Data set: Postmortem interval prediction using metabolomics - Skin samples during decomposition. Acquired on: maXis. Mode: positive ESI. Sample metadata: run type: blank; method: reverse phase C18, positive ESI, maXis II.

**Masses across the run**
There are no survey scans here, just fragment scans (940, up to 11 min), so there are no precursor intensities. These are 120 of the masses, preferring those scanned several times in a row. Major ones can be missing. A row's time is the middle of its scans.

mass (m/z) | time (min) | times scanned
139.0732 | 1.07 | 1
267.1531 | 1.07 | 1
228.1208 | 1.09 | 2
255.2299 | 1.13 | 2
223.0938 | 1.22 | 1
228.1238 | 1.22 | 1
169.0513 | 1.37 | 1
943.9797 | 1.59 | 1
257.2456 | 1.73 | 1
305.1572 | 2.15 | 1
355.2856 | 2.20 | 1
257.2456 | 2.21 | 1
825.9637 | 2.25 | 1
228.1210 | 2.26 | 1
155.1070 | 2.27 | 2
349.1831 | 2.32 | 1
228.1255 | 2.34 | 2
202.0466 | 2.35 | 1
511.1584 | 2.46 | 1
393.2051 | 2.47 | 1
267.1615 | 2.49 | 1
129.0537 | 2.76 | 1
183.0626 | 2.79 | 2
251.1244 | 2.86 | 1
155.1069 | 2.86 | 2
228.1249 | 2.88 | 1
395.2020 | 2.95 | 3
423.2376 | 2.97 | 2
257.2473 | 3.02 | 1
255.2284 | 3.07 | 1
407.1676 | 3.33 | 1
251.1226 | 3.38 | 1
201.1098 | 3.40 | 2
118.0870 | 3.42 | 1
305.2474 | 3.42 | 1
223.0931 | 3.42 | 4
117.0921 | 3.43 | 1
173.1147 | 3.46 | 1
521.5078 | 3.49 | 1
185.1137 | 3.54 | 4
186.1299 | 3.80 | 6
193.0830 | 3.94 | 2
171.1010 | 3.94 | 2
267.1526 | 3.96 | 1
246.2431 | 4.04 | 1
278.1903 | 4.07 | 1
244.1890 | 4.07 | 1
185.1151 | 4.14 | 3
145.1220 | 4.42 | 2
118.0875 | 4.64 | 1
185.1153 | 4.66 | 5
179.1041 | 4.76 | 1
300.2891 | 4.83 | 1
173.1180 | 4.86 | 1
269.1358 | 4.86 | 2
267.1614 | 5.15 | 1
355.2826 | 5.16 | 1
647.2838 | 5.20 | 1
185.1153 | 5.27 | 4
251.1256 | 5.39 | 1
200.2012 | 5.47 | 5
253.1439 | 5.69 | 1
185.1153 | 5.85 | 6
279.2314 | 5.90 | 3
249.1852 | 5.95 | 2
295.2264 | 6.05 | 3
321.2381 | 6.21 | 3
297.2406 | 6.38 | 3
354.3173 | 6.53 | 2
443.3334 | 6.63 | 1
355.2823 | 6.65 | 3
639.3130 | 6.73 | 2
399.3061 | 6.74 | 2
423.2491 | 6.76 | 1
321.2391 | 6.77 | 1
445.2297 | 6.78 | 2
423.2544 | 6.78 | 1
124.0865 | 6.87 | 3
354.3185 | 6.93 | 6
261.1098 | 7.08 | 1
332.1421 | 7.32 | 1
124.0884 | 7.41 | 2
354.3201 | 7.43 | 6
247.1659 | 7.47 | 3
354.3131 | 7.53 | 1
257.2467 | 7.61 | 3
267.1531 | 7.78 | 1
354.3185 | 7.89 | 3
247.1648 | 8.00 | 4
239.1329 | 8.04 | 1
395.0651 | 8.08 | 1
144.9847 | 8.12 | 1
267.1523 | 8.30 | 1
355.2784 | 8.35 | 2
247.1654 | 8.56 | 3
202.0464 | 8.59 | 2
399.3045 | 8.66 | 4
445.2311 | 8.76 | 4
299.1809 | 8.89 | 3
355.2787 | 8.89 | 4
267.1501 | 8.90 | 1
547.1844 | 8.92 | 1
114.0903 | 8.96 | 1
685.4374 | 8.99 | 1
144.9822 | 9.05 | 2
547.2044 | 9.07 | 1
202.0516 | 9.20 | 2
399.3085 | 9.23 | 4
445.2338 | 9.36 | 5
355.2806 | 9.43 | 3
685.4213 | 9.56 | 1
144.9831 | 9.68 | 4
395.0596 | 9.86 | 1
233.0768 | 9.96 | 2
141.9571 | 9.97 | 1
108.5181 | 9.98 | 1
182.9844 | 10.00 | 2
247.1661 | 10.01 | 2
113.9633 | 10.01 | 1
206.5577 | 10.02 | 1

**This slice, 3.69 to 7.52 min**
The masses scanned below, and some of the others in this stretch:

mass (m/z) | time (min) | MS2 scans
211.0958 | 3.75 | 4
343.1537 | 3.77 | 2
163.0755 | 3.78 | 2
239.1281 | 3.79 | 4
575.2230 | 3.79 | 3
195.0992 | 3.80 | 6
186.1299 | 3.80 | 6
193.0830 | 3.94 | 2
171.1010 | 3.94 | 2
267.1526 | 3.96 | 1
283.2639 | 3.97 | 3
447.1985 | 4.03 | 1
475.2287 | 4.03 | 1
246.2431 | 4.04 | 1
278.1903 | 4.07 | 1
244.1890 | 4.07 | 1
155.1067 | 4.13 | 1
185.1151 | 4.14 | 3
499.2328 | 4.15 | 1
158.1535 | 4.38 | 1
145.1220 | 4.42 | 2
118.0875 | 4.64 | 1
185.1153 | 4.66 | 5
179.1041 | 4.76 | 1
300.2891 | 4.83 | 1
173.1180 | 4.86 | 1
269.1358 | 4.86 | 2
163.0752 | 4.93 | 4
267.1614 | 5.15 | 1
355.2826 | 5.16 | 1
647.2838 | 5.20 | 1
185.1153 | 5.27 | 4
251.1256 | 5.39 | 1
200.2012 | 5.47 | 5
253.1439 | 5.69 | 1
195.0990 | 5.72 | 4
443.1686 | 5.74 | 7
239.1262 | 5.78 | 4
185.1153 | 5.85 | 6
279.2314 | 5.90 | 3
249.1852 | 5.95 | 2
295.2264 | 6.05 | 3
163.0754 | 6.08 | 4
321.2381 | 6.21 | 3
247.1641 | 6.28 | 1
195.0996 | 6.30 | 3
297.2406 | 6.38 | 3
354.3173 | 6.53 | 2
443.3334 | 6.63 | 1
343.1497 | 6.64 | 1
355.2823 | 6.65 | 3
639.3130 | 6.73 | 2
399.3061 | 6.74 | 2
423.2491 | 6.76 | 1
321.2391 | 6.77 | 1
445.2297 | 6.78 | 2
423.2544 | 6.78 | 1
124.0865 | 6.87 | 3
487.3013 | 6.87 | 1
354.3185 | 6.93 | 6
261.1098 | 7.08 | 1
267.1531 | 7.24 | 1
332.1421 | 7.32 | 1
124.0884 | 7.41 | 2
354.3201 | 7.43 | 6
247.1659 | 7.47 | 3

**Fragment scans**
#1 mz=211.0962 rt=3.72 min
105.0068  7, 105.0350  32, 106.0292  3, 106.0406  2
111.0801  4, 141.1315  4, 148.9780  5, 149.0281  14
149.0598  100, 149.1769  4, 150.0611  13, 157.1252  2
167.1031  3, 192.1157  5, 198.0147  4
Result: Likely 2-(2-Hydroxyethoxy)ethyl benzoate, O=C(OCCOCCO)c1ccccc1 (C11H14O4, [M+H]+). Confidence 0.77. Class: Benzene and substituted derivatives. A better scan would help confirm this.
Fragment ions:
m/z 149.0598 C9H9O2+ loss of C2H6O2
m/z 111.0801 C7H11O+
m/z 105.0350 C7H5O+ benzoyl
Ranked candidates for C11H14O4 [M+H]+:
2-(2-Hydroxyethoxy)ethyl benzoate, O=C(OCCOCCO)c1ccccc1: 77%
none of these: 23%

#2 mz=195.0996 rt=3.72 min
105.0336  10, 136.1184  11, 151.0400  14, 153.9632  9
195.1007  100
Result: C11H15O3+; most likely C11H14O3 as [M+H]+. No structure assigned. A better scan would help confirm this. Confidence 0.89.
Fragment ions:
m/z 195.1007 C11H15O3+ precursor
m/z 151.0400 C8H7O3+ loss of C3H8
m/z 105.0336 C7H5O+ loss of C4H10O2
Ranked candidates for C11H14O3 [M+H]+:
Tert-Butyl peroxybenzoate, CC(C)(C)OOC(=O)c1ccccc1: 40%
3,4-dihydroxy-2-methyl-1-phenylbutan-1-one, CC(C(=O)c1ccccc1)C(O)CO: 5%
4-hydroxy-3-methoxy-1-phenylbutan-1-one, COC(CO)CC(=O)c1ccccc1: 3%
none of these: 52%

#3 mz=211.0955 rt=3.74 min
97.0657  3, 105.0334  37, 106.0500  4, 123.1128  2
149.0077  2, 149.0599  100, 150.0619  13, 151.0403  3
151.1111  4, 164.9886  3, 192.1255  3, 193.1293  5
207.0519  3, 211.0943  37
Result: Likely 2-(2-Hydroxyethoxy)ethyl benzoate, O=C(OCCOCCO)c1ccccc1 (C11H14O4, [M+H]+). Confidence 0.74.
Fragment ions:
m/z 211.0943 C11H15O4+ precursor
m/z 149.0599 C9H9O2+ loss of C2H6O2
m/z 105.0334 C7H5O+ benzoyl
Ranked candidates for C11H14O4 [M+H]+:
2-(2-Hydroxyethoxy)ethyl benzoate, O=C(OCCOCCO)c1ccccc1: 74%
none of these: 26%

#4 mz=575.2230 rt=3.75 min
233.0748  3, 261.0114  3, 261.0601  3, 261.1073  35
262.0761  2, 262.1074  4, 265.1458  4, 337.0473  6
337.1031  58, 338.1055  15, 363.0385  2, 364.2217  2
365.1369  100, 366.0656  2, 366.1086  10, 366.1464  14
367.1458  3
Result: C31H36NaO9+; most likely C31H36O9 as [M+Na]+. No structure assigned. Confidence 0.77.
Fragment ions:
m/z 337.1031 C18H18NaO5+
m/z 265.1458 C15H21O4+
m/z 261.1073 C13H18NaO4+

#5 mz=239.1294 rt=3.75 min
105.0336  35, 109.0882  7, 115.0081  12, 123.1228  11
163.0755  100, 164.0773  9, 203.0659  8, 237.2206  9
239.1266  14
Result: C13H19O4+; most likely C13H18O4 as [M+H]+. No structure assigned. A better scan would help confirm this. Confidence 0.87.
Fragment ions:
m/z 239.1266 C13H19O4+ precursor
m/z 163.0755 C10H11O2+ loss of C3H8O2
m/z 105.0336 C7H5O+
Ranked candidates for C13H18O4 [M+H]+:
1-(2-hydroxypropoxy)propan-2-yl benzoate, CC(O)COCC(C)OC(=O)c1ccccc1: 29%
3-(3-hydroxypropoxy)propyl benzoate, O=C(OCCCOCCCO)c1ccccc1: 10%
2-(2-hydroxypropoxy)propyl benzoate, CC(O)COC(C)COC(=O)c1ccccc1: 5%
1-(1-hydroxypropan-2-yloxy)propan-2-yl benzoate, CC(CO)OCC(C)OC(=O)c1ccccc1: 5%
2-(1-hydroxypropan-2-yloxy)propyl benzoate, CC(CO)OC(C)COC(=O)c1ccccc1: 3%
none of these: 48%

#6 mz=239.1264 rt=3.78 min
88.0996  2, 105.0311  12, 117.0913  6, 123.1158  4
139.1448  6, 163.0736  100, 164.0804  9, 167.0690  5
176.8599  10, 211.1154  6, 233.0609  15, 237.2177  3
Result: Ion formula probably C13H19O4+. A better scan would help confirm this. Some main peaks are unassigned, so the spectrum may be mixed.

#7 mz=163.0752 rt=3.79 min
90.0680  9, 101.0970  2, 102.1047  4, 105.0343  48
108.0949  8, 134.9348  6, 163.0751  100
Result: Ion formula probably C10H11O2+. Confidence 0.65.
Fragment ions:
m/z 163.0751 C10H11O2+ precursor
m/z 105.0343 C7H5O+ loss of C3H6O
Ranked candidates for C10H10O2 [M+H]+:
1-(7-methoxycyclohepta-1,3,4,6-tetraen-1-yl)ethanone, COC1=CC=C=CC=C1C(C)=O: 16%
Benzoylacetone, CC(=O)CC(=O)c1ccccc1: 11%
Allyl benzoate, C=CCOC(=O)c1ccccc1: 10%
none of these: 63%

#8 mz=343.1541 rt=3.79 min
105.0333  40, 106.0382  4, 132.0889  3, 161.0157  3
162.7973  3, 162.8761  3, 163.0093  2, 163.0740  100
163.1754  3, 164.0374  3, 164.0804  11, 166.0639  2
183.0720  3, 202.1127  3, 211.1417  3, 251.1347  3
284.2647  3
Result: Tentatively Di(propylene glycol) dibenzoate, CC(COCC(C)OC(=O)c1ccccc1)OC(=O)c1ccccc1 (C20H22O5, [M+H]+). A better scan would help confirm this. Confidence 0.56.
Fragment ions:
m/z 163.0740 C10H11O2+
m/z 105.0333 C7H5O+
Ranked candidates for C20H22O5 [M+H]+:
Di(propylene glycol) dibenzoate, CC(COCC(C)OC(=O)c1ccccc1)OC(=O)c1ccccc1: 56%
2-(2-benzoyloxypropoxy)propyl benzoate, CC(COC(=O)c1ccccc1)OCC(C)OC(=O)c1ccccc1: 7%
3-(3-benzoyloxypropoxy)propyl benzoate, O=C(OCCCOCCCOC(=O)c1ccccc1)c1ccccc1: 6%
none of these: 31%

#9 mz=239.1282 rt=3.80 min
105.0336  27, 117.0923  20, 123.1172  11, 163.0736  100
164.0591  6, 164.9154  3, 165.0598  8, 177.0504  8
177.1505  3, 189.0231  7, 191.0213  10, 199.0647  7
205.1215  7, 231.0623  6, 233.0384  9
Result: The ion is C13H19O4+. A better scan would help confirm this. Some main peaks are unassigned, so the spectrum may be mixed.

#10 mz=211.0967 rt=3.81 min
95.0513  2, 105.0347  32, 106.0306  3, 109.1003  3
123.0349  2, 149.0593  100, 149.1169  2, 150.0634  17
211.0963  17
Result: Likely 2-(2-Hydroxyethoxy)ethyl benzoate, O=C(OCCOCCO)c1ccccc1 (C11H14O4, [M+H]+). Confidence 0.75.
Fragment ions:
m/z 211.0963 C11H15O4+ precursor
m/z 149.0593 C9H9O2+ loss of C2H6O2
m/z 105.0347 C7H5O+ benzoyl
Ranked candidates for C11H14O4 [M+H]+:
2-(2-Hydroxyethoxy)ethyl benzoate, O=C(OCCOCCO)c1ccccc1: 75%
none of these: 25%

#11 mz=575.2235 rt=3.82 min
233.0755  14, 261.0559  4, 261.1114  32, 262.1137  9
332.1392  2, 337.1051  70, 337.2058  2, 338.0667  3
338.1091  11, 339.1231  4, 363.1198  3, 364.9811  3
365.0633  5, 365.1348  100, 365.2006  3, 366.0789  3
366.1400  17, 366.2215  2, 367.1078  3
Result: C31H36NaO9+; most likely C31H36O9 as [M+Na]+. No structure assigned. Confidence 0.78.

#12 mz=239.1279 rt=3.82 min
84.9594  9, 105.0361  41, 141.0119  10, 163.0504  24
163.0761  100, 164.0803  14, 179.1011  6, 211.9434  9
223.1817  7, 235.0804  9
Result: C13H19O4+; most likely C13H18O4 as [M+H]+. No structure assigned. Confidence 0.93. Class: Benzene and substituted derivatives. A better scan would help confirm this.
Fragment ions:
m/z 163.0761 C10H11O2+ loss of C3H8O2
Ranked candidates for C13H18O4 [M+H]+:
1-(2-hydroxypropoxy)propan-2-yl benzoate, CC(O)COCC(C)OC(=O)c1ccccc1: 17%
1-(1-hydroxypropan-2-yloxy)propan-2-yl benzoate, CC(CO)OCC(C)OC(=O)c1ccccc1: 8%
2-(2-hydroxypropoxy)propyl benzoate, CC(O)COC(C)COC(=O)c1ccccc1: 8%
3-(3-hydroxypropoxy)propyl benzoate, O=C(OCCCOCCCO)c1ccccc1: 5%
2-(1-hydroxypropan-2-yloxy)propyl benzoate, CC(CO)OC(C)COC(=O)c1ccccc1: 4%
none of these: 58%

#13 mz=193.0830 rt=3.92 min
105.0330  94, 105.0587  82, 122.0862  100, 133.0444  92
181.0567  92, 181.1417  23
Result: Ion formula probably C9H14NaO3+. Another ion of the same compound would help confirm this.

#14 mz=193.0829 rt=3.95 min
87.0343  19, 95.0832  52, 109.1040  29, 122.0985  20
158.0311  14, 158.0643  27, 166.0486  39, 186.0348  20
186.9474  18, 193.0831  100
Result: Ion formula probably C9H14NaO3+. Another ion of the same compound would help confirm this.

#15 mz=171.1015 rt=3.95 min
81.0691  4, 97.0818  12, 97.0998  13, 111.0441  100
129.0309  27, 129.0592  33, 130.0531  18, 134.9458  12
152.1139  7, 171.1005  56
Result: Ion formula probably C9H15O3+. Confidence 0.66.
Fragment ions:
m/z 171.1005 C9H15O3+ precursor
m/z 111.0441 C6H7O2+ loss of C3H8O
m/z 97.0998 C7H13+ loss of C2H2O3
m/z 81.0691 C6H9+ loss of C3H6O3

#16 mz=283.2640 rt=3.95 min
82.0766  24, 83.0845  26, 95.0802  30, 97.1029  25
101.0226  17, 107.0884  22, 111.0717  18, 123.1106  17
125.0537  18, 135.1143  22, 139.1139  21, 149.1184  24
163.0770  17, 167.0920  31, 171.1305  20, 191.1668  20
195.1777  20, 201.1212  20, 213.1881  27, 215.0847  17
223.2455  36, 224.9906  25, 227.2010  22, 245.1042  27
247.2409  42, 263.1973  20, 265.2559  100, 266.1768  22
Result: Ion formula probably C18H35O2+. Some main peaks are unassigned, so the spectrum may be mixed.

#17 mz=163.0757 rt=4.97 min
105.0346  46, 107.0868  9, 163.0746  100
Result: The ion is C10H11O2+. Possibly formed in the source. Confidence 1.00.
Fragment ions:
m/z 163.0746 C10H11O2+ precursor
m/z 107.0868 C8H11+ loss of C2O2
m/z 105.0346 C7H5O+ loss of C3H6O

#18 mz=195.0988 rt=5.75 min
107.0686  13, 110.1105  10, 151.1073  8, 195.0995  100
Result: Ion formula probably C11H15O3+. Possibly formed in the source. Confidence 0.51.
Fragment ions:
m/z 195.0995 C11H15O3+ precursor
m/z 107.0686 C4H11O3+ loss of C7H4

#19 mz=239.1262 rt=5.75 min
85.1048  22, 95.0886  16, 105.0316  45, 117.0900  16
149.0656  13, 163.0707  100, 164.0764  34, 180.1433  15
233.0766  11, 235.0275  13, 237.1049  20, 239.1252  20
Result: The ion is C13H19O4+. A better scan would help confirm this. Some main peaks are unassigned, so the spectrum may be mixed.

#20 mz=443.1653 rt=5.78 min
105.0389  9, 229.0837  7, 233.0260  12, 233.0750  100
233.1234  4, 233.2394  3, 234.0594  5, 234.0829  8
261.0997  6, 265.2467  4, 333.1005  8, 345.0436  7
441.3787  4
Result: Ion formula probably C22H28NaO8+. A better scan would help confirm this. Some main peaks are unassigned, so the spectrum may be mixed.

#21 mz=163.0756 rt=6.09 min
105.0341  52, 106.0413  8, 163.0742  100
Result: The ion is C10H11O2+. Possibly formed in the source. Confidence 1.00.
Fragment ions:
m/z 163.0742 C10H11O2+ precursor
m/z 105.0341 C7H5O+ loss of C3H6O

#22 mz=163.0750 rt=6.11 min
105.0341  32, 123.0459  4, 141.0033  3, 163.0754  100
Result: The ion is C10H11O2+. Possibly formed in the source. Confidence 0.98.
Fragment ions:
m/z 163.0754 C10H11O2+ precursor
m/z 123.0459 C7H7O2+ loss of C3H4
m/z 105.0341 C7H5O+ loss of C3H6O

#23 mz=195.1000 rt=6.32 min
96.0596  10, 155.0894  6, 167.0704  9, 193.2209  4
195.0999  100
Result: The ion is C9H16NaO3+. Another ion of the same compound would help confirm this.

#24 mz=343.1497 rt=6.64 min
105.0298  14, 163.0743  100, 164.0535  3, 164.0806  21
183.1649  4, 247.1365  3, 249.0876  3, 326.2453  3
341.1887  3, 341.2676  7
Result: [M+H]+ of C20H22O5; probably Di(propylene glycol) dibenzoate, CC(COCC(C)OC(=O)c1ccccc1)OC(=O)c1ccccc1 or a near isomer. A better scan would help confirm this. Confidence 0.77.
Fragment ions:
m/z 163.0743 C10H11O2+
Ranked candidates for C20H22O5 [M+H]+:
Di(propylene glycol) dibenzoate, CC(COCC(C)OC(=O)c1ccccc1)OC(=O)c1ccccc1: 35%
2-(2-benzoyloxypropoxy)propyl benzoate, CC(COC(=O)c1ccccc1)OCC(C)OC(=O)c1ccccc1: 8%
3-(3-benzoyloxypropoxy)propyl benzoate, O=C(OCCCOCCCOC(=O)c1ccccc1)c1ccccc1: 7%
2-(1-benzoyloxypropan-2-yloxy)propyl benzoate, CC(COC(=O)c1ccccc1)OC(C)COC(=O)c1ccccc1: 6%
none of these: 44%

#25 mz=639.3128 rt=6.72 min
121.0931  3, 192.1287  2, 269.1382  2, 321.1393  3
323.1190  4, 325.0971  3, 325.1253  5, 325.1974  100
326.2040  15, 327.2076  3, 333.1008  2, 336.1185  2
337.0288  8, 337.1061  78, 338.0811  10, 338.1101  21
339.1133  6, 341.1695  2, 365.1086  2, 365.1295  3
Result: Formula candidates: C29H52O13P+, score 0.09.

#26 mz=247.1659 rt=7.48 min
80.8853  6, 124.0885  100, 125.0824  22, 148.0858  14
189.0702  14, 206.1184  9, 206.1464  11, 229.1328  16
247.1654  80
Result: The ion is C12H19N6+. Confidence 0.95.
Fragment ions:
m/z 247.1654 C12H19N6+ precursor
m/z 148.0858 C8H10N3+ loss of C4H9N3
m/z 125.0824 C5H9N4+
m/z 124.0885 C6H10N3+

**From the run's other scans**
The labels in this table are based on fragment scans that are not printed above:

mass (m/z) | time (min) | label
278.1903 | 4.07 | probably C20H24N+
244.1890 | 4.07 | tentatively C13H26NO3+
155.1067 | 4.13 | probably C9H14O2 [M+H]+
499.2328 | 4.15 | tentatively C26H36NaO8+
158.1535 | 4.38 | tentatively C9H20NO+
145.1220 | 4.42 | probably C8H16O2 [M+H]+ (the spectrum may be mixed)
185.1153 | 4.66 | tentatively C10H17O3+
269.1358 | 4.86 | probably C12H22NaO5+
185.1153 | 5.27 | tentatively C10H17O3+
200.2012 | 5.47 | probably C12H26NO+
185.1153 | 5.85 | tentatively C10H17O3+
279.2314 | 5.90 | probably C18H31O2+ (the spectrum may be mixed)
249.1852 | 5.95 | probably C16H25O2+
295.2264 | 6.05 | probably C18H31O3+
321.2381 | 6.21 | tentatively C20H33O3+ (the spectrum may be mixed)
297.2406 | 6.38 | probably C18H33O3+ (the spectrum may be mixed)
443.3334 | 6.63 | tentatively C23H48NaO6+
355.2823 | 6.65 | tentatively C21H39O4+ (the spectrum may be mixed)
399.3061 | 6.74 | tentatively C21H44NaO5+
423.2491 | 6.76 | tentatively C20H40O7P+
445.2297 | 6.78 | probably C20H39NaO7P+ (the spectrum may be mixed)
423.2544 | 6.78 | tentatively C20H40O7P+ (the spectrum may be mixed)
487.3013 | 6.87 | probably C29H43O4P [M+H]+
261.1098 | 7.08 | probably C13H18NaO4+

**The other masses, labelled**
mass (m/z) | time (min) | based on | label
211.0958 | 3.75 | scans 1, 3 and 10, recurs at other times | likely 2-(2-Hydroxyethoxy)ethyl benzoate, C11H14O4 [M+H]+, usually a lab contaminant (perhaps background, or a peak's tail)
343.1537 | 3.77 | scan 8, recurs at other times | tentatively Di(propylene glycol) dibenzoate, C20H22O5 [M+H]+, usually a lab contaminant (perhaps background, or a peak's tail)
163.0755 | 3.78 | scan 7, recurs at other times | tentatively C10H11O2+ (perhaps background, or a peak's tail)
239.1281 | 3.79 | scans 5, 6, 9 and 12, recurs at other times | probably C13H18O4 [M+H]+ (perhaps background, or a peak's tail)
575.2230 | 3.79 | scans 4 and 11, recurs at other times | probably C31H36O9 [M+Na]+ (perhaps background, or a peak's tail)
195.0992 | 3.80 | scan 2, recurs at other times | probably C11H14O3 [M+H]+ (perhaps background, or a peak's tail)
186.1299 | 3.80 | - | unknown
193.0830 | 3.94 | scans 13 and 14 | tentatively C9H14NaO3+
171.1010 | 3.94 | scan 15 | tentatively C9H15O3+
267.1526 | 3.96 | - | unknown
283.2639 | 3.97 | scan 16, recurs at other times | tentatively C18H35O2+ (the spectrum may be mixed) (perhaps background, or a peak's tail)
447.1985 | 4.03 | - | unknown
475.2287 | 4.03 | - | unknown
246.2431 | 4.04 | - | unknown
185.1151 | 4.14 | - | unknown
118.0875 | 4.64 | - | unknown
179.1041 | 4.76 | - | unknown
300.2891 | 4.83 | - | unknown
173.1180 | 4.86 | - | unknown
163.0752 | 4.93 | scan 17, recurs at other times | C10H11O2+ (perhaps background, or a peak's tail)
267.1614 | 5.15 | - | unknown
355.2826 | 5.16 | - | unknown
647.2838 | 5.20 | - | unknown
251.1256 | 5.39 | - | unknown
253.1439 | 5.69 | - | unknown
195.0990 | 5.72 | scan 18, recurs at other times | tentatively C11H15O3+ (perhaps background, or a peak's tail)
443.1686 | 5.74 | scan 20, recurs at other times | tentatively C22H28NaO8+ (the spectrum may be mixed) (perhaps background, or a peak's tail)
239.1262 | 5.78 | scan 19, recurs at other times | probably C13H19O4+ (the spectrum may be mixed) (perhaps background, or a peak's tail)
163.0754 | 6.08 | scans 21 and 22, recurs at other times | C10H11O2+ (perhaps background, or a peak's tail)
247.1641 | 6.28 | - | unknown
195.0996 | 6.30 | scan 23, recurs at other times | probably C9H16NaO3+ (perhaps background, or a peak's tail)
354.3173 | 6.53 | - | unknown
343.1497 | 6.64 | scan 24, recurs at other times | likely Di(propylene glycol) dibenzoate or an isomer, C20H22O5 [M+H]+, usually a lab contaminant (perhaps background, or a peak's tail)
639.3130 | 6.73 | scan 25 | unknown
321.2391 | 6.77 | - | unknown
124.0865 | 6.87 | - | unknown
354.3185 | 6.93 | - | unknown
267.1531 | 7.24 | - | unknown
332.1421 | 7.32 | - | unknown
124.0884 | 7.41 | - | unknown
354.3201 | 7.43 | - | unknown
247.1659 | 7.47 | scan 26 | C12H19N6+